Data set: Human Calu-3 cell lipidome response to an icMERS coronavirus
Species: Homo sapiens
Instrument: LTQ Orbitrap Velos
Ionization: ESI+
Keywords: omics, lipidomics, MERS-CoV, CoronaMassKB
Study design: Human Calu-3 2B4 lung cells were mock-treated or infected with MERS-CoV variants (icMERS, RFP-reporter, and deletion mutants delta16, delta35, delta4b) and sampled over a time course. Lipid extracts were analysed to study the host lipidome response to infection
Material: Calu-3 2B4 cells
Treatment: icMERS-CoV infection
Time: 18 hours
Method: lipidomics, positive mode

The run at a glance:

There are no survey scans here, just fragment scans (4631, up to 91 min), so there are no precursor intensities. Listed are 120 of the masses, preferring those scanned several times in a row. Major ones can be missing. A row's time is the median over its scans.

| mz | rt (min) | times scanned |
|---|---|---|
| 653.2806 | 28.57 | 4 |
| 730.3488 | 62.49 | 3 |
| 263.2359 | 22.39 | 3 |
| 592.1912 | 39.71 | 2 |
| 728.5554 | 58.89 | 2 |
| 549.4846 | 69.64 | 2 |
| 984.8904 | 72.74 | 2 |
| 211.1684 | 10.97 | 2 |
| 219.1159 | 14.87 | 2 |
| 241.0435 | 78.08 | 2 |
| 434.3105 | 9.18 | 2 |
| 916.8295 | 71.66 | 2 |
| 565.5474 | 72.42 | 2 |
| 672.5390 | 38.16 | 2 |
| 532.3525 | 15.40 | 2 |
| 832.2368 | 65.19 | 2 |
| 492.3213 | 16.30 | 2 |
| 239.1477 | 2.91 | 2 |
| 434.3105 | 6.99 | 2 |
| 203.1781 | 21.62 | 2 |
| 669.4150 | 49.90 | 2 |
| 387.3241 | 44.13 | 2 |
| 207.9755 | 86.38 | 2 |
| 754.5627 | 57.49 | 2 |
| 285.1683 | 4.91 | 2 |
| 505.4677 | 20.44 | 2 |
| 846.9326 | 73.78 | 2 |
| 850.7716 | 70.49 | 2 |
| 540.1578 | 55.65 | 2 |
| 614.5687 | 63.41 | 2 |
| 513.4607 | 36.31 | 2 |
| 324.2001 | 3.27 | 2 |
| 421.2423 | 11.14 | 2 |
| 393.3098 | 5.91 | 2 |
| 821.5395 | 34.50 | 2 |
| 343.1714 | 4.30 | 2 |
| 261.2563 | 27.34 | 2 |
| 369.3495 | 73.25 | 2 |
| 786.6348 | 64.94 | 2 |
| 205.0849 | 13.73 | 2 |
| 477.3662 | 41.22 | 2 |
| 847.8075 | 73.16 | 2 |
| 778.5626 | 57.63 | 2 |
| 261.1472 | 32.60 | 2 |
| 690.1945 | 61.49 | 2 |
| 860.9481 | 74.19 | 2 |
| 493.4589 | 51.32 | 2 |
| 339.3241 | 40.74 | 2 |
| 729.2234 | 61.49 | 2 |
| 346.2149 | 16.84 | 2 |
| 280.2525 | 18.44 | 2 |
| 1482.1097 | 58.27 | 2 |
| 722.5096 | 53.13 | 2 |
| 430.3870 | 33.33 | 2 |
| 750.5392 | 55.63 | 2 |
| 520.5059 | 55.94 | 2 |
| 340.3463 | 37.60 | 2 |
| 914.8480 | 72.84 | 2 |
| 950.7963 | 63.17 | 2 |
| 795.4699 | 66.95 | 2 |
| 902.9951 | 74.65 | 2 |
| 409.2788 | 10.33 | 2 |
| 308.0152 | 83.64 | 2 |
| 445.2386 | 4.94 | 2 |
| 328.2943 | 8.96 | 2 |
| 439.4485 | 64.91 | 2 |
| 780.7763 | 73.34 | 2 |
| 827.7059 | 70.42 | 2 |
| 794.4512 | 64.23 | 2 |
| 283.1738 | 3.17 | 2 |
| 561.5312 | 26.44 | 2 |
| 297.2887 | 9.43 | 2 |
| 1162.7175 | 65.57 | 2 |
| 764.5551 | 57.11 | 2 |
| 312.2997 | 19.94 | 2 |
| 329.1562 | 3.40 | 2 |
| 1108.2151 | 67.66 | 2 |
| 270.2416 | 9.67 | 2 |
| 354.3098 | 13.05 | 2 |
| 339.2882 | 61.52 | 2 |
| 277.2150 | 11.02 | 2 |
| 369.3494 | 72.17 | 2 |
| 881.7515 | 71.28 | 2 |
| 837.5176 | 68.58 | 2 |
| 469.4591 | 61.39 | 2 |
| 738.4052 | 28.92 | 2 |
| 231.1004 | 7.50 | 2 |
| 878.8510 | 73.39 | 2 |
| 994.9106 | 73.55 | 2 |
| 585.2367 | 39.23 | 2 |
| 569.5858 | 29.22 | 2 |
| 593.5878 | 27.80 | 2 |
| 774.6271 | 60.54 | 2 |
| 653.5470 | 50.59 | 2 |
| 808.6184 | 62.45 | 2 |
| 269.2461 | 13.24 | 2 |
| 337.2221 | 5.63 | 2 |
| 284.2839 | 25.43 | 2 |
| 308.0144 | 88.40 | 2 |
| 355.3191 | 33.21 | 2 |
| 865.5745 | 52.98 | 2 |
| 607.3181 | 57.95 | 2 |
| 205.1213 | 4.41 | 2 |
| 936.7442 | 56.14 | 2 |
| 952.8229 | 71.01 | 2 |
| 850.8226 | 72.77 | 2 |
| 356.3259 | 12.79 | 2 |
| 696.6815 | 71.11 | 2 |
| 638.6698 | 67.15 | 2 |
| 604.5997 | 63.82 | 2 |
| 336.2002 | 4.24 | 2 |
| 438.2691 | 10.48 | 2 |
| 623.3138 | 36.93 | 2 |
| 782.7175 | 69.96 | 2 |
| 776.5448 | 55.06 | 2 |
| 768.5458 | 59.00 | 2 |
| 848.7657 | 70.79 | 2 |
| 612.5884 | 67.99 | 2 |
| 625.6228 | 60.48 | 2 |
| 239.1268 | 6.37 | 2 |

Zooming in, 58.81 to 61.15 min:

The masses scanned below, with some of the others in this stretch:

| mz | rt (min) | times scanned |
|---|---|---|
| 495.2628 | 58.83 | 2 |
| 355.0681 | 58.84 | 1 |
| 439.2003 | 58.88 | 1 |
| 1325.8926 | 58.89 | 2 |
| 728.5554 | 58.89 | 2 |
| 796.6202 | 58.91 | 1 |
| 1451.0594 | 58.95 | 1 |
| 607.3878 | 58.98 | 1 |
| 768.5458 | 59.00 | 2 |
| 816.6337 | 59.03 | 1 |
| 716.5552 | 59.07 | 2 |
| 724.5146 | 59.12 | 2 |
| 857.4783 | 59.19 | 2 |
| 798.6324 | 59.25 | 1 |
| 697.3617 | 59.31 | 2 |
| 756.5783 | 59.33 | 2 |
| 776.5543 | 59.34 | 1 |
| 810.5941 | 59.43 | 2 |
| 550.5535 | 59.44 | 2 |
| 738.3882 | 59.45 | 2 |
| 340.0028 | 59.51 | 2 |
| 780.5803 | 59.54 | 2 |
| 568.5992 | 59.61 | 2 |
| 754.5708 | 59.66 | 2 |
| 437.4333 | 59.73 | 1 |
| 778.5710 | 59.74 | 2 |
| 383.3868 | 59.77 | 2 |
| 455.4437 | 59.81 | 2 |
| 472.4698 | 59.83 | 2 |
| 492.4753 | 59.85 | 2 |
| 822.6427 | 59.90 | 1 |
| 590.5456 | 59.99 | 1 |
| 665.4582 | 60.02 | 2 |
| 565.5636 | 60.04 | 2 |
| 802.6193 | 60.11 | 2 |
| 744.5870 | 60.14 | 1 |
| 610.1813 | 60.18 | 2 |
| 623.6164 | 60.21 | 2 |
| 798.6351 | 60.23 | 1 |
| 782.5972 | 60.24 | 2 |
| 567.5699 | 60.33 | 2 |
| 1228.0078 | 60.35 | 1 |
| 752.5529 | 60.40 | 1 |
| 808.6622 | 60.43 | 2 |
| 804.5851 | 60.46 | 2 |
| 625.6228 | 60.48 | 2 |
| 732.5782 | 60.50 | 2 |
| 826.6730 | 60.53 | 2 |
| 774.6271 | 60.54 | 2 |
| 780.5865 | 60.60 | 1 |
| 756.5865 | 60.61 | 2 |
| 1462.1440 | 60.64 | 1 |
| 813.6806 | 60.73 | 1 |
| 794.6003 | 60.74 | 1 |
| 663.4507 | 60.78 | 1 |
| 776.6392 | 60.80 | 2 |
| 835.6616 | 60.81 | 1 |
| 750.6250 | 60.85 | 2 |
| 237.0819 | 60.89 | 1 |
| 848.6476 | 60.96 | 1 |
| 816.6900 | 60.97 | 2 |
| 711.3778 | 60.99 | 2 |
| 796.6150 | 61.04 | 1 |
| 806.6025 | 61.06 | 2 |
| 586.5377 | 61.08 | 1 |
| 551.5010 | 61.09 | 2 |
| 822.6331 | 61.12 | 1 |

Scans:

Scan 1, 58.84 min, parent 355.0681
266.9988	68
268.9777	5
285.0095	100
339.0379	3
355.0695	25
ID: Reads as siloxane background ion.

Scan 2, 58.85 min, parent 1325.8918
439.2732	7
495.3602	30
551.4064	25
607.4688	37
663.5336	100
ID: Best ion formula, uncertain: C84H127O8P2+. This ion alone may not settle the call. Much of the strong signal is not assigned to this ion.

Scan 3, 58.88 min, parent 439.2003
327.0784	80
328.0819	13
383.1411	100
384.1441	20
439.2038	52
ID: Likely formula C26H31O4P ([M+H]+, ion C26H32O4P+).
Peaks: 327.0784 C18H16O4P+; 383.1411 C22H24O4P+ loss of C4H8; 439.2038 C26H32O4P+ precursor

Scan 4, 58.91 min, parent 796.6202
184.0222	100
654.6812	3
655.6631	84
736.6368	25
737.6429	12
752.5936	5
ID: Best ion formula, uncertain: C46H87NO7P+. This scan alone may not settle the call.

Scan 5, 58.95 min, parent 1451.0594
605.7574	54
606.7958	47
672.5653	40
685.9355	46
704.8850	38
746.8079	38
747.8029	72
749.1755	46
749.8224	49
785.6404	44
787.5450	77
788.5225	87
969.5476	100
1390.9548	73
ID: Best ion formula, uncertain: C79H154NO17P2+. Much of the strong signal is not assigned to this ion.

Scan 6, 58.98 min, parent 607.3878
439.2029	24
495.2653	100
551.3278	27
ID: Likely formula C38H55O4P ([M+H]+, ion C38H56O4P+). Class: Organic phosphoric acids and derivatives.
Peaks: 439.2029 C26H32O4P+; 495.2653 C30H40O4P+; 551.3278 C34H48O4P+ loss of C4H8
Structure candidates for C38H55O4P [M+H]+, most likely first: CC(C)(C)c1ccc(OP(=O)(Oc2ccc(C(C)(C)C)cc2C(C)(C)C)Oc2ccc(C(C)(C)C)cc2C(C)(C)C)cc1 (in silico) 0.16; (2-tert-butylphenyl) bis(2,4-ditert-butylphenyl) phosphate, CC(C)(C)c1ccc(OP(=O)(Oc2ccccc2C(C)(C)C)Oc2ccc(C(C)(C)C)cc2C(C)(C)C)c(C(C)(C)C)c1 0.04; other 0.80

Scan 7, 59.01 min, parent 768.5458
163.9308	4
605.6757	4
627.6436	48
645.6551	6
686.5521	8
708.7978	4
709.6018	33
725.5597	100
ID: Composition C41H80NNaO8P+; not identified further. This scan alone may not settle the call. Much of the strong signal is not assigned to this ion.

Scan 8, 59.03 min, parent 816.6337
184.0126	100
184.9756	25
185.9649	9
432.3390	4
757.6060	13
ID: Best ion formula, uncertain: C46H89NO8P+. The selected precursor is its M+2 isotope peak.

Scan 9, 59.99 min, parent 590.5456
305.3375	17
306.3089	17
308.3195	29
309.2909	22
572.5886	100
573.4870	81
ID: Composition C36H73NNaO3+; not identified further. This ion alone may not settle the call.

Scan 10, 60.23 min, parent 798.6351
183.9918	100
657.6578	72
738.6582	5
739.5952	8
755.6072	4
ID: Best ion formula, uncertain: C46H89NO7P+. This scan alone may not settle the call.
Peaks: 183.9918 C7H5O4P+•

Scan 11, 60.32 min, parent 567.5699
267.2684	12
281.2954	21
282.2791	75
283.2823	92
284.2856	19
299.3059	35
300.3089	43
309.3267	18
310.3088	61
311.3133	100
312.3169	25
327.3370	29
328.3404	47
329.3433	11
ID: Composition C36H73N2O2+; not identified further. The selected precursor is its M+2 isotope peak.

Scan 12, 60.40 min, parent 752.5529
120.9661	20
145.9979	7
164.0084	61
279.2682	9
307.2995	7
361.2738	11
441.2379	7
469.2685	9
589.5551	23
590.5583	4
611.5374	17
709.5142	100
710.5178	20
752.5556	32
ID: Tentatively the lipid PE O-36:2 (C41H80NO7P, [M+Na]+).
Peaks: 145.9979 C2H6NNaO3P+; 164.0084 C2H8NNaO4P+; 279.2682 C19H35O+; 307.2995 C21H39O+; 361.2738 C23H37O3+; 441.2379 C21H39NaO6P+; 469.2685 C23H43NaO6P+; 589.5551 C39H73O3+; 611.5374 C39H72NaO3+; 709.5142 C39H75NaO7P+ loss of C2H5N; 752.5556 C41H80NNaO7P+ precursor

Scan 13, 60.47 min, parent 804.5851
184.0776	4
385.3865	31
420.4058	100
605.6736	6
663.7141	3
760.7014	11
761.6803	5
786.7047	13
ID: Composition C47H83NO7P+; not identified further. This scan alone may not settle the call. Much of the strong signal is not assigned to this ion.

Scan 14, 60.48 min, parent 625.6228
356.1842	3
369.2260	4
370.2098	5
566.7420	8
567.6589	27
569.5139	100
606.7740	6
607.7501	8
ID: Reads as inorganic or metal-containing ion.

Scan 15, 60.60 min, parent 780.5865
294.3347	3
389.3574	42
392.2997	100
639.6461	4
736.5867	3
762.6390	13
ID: Best ion formula, uncertain: C45H83NO7P+. This scan alone may not settle the call.

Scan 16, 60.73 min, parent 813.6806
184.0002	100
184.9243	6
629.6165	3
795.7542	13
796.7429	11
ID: Tentatively the lipid SM 42:2;O2 (C47H93N2O6P, [M+H]+).
Peaks: 184.0002 C3H7NO6P+

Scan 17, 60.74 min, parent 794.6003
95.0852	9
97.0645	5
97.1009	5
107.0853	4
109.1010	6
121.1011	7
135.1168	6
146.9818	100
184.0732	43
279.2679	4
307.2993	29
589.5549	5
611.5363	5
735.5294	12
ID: Tentatively the lipid PC O-36:2 (C44H86NO7P, [M+Na]+).
Peaks: 95.0852 C7H11+; 97.0645 C6H9O+; 97.1009 C7H13+; 109.1010 C8H13+; 121.1011 C9H13+; 135.1168 C10H15+; 146.9818 C2H5NaO4P+; 279.2679 C19H35O+; 307.2993 C21H39O+; 589.5549 C39H73O3+; 611.5363 C39H72NaO3+; 735.5294 C41H77NaO7P+ loss of C3H9N

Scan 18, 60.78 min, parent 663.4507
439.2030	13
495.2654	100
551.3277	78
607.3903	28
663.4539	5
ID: Likely Tris(2,4-di-tert-butylphenyl)phosphate, CC(C)(C)c1ccc(OP(=O)(Oc2ccc(C(C)(C)C)cc2C(C)(C)C)Oc2ccc(C(C)(C)C)cc2C(C)(C)C)c(C(C)(C)C)c1 or a close isomer (C42H63O4P, [M+H]+). Class: Organic phosphoric acids and derivatives.
Peaks: 439.2030 C26H32O4P+; 495.2654 C30H40O4P+; 551.3277 C34H48O4P+; 607.3903 C38H56O4P+ loss of C4H8; 663.4539 C42H64O4P+ precursor
Structure candidates for C42H63O4P [M+H]+, most likely first: Tris(2,4-di-tert-butylphenyl)phosphate, CC(C)(C)c1ccc(OP(=O)(Oc2ccc(C(C)(C)C)cc2C(C)(C)C)Oc2ccc(C(C)(C)C)cc2C(C)(C)C)c(C(C)(C)C)c1 0.40; tris(3,5-ditert-butylphenyl) phosphate, CC(C)(C)c1cc(OP(=O)(Oc2cc(C(C)(C)C)cc(C(C)(C)C)c2)Oc2cc(C(C)(C)C)cc(C(C)(C)C)c2)cc(C(C)(C)C)c1 0.04; other 0.56

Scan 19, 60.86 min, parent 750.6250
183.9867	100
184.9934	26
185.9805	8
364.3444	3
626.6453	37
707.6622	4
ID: Best ion formula, uncertain: C42H87NO7P+. The selected precursor is its M+2 isotope peak.

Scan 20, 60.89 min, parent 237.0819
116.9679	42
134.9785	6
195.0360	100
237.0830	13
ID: Reads as inorganic or metal-containing ion.

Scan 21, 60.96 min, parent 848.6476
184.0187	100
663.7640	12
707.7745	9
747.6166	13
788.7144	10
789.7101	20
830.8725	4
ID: Best ion formula, uncertain: C50H91NO7P+. This scan alone may not settle the call.

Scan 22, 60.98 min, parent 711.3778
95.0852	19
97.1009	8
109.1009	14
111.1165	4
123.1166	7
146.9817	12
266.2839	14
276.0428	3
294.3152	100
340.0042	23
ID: By mass alone: 123.1166 C9H15+, 109.1009 C8H13+, 97.1009 C7H13+, 95.0852 C7H11+.

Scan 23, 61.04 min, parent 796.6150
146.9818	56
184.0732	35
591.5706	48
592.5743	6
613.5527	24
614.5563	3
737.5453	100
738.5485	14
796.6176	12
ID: Best ion formula, uncertain: C44H88NNaO7P+. Class: Glycerophospholipids.
Peaks: 146.9818 C2H5NaO4P+; 591.5706 C39H75O3+; 737.5453 C41H79NaO7P+ loss of C3H9N; 796.6176 C44H88NNaO7P+ precursor

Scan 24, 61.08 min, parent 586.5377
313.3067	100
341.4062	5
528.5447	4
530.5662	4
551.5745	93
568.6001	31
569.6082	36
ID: Composition C35H72NO5+; not identified further. This scan alone may not settle the call. Much of the strong signal is not assigned to this ion.

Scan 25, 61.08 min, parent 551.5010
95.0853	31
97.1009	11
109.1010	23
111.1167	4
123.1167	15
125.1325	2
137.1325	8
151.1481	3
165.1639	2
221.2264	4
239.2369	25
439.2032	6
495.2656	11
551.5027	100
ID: Composition C35H67O4+; not identified further. Class: Glycerolipids.
Peaks: 95.0853 C7H11+; 97.1009 C7H13+; 109.1010 C8H13+; 111.1167 C8H15+; 123.1167 C9H15+; 125.1325 C9H17+; 137.1325 C10H17+; 151.1481 C11H19+; 165.1639 C12H21+; 221.2264 C16H29+; 239.2369 C16H31O+; 551.5027 C35H67O4+ precursor

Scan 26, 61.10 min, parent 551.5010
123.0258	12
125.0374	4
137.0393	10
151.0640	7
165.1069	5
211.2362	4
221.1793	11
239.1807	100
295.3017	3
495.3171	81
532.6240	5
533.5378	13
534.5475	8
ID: Composition C35H67O4+; not identified further. This scan alone may not settle the call.

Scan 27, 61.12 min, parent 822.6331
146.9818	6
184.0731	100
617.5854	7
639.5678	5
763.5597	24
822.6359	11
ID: Likely the lipid PC O-40:5 (C48H88NO7P, [M+H]+). This scan alone may not settle the call.
Peaks: 184.0731 C5H15NO4P+; 617.5854 C41H77O3+; 822.6359 C48H89NO7P+ precursor

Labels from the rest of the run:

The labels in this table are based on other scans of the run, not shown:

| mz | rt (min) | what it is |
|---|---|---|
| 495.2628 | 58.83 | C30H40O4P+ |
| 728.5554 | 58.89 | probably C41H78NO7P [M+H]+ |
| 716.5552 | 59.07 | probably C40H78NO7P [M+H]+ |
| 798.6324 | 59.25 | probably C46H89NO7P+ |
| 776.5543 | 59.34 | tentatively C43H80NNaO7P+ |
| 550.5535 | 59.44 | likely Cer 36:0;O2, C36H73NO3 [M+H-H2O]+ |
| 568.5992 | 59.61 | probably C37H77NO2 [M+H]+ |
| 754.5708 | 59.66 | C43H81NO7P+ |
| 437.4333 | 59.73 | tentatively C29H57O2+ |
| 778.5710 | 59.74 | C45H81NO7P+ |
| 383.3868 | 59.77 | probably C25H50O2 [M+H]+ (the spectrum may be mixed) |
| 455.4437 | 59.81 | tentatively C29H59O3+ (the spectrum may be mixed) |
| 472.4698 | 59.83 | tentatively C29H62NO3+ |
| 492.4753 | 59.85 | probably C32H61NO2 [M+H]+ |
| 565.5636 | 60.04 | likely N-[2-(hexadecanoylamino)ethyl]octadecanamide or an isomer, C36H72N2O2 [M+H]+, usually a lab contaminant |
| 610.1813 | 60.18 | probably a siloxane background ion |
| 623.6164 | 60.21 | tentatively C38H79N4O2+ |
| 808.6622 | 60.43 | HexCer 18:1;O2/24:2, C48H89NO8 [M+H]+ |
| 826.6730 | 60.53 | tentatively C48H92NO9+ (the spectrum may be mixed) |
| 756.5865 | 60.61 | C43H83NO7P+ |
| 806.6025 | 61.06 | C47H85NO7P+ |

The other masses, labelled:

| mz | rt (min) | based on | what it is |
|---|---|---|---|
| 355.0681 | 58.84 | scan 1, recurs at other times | probably a siloxane background ion (perhaps background, or a peak's tail) |
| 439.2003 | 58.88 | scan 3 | probably C26H31O4P [M+H]+ |
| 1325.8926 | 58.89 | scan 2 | tentatively C84H127O8P2+ (the spectrum may be mixed) |
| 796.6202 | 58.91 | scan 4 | tentatively C46H87NO7P+ |
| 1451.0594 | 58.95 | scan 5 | tentatively C79H154NO17P2+ (the spectrum may be mixed) |
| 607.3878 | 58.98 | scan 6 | probably C38H55O4P [M+H]+ |
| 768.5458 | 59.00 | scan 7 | probably C41H80NNaO8P+ (the spectrum may be mixed) |
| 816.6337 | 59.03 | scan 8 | perhaps an isotope peak of C46H89NO8P+ |
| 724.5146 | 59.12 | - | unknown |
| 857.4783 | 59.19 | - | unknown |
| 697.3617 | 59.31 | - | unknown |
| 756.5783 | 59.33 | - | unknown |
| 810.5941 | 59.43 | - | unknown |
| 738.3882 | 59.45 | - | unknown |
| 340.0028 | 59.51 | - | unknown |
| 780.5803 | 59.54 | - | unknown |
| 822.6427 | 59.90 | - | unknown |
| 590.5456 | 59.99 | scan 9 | probably C36H73NNaO3+ |
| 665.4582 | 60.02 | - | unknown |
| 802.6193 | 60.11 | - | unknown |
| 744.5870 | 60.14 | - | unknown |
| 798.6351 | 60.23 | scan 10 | tentatively C46H89NO7P+ |
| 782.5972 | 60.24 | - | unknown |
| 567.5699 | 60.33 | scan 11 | perhaps an isotope peak of C36H73N2O2+ |
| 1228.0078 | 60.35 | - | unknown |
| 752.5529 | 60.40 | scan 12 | tentatively PE O-36:2, C41H80NO7P [M+Na]+ |
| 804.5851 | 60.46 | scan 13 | probably C47H83NO7P+ (the spectrum may be mixed) |
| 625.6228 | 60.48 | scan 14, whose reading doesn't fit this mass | unknown |
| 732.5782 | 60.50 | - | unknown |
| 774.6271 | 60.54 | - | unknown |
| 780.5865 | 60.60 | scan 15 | tentatively C45H83NO7P+ |
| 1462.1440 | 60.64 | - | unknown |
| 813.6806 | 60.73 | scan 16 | tentatively SM 42:2;O2, C47H93N2O6P [M+H]+ |
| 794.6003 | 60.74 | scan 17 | tentatively PC O-36:2, C44H86NO7P [M+Na]+ |
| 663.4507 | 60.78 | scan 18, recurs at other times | likely Tris(2,4-di-tert-butylphenyl)phosphate or an isomer, C42H63O4P [M+H]+, usually a lab contaminant (perhaps background, or a peak's tail) |
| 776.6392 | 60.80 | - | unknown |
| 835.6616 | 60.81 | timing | probably [M+Na]+ of the molecule that gives 813.6806 (tentatively SM 42:2;O2) |
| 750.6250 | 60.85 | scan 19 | perhaps an isotope peak of C42H87NO7P+ |
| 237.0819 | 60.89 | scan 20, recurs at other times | probably an inorganic or metal-containing ion (perhaps background, or a peak's tail) |
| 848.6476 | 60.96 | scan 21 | tentatively C50H91NO7P+ |
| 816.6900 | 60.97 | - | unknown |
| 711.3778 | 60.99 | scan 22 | unknown |
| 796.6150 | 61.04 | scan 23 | tentatively C44H88NNaO7P+ |
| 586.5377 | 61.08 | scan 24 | probably C35H72NO5+ (the spectrum may be mixed) |
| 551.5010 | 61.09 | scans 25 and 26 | C35H67O4+ |
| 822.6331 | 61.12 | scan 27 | likely PC O-40:5, C48H88NO7P [M+H]+ |

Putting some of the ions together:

- At 60.73 min, 2 masses probably come from one molecule, tentatively SM 42:2;O2 (C47H93N2O6P): 813.6806 [M+H]+ and 835.6616 [M+Na]+.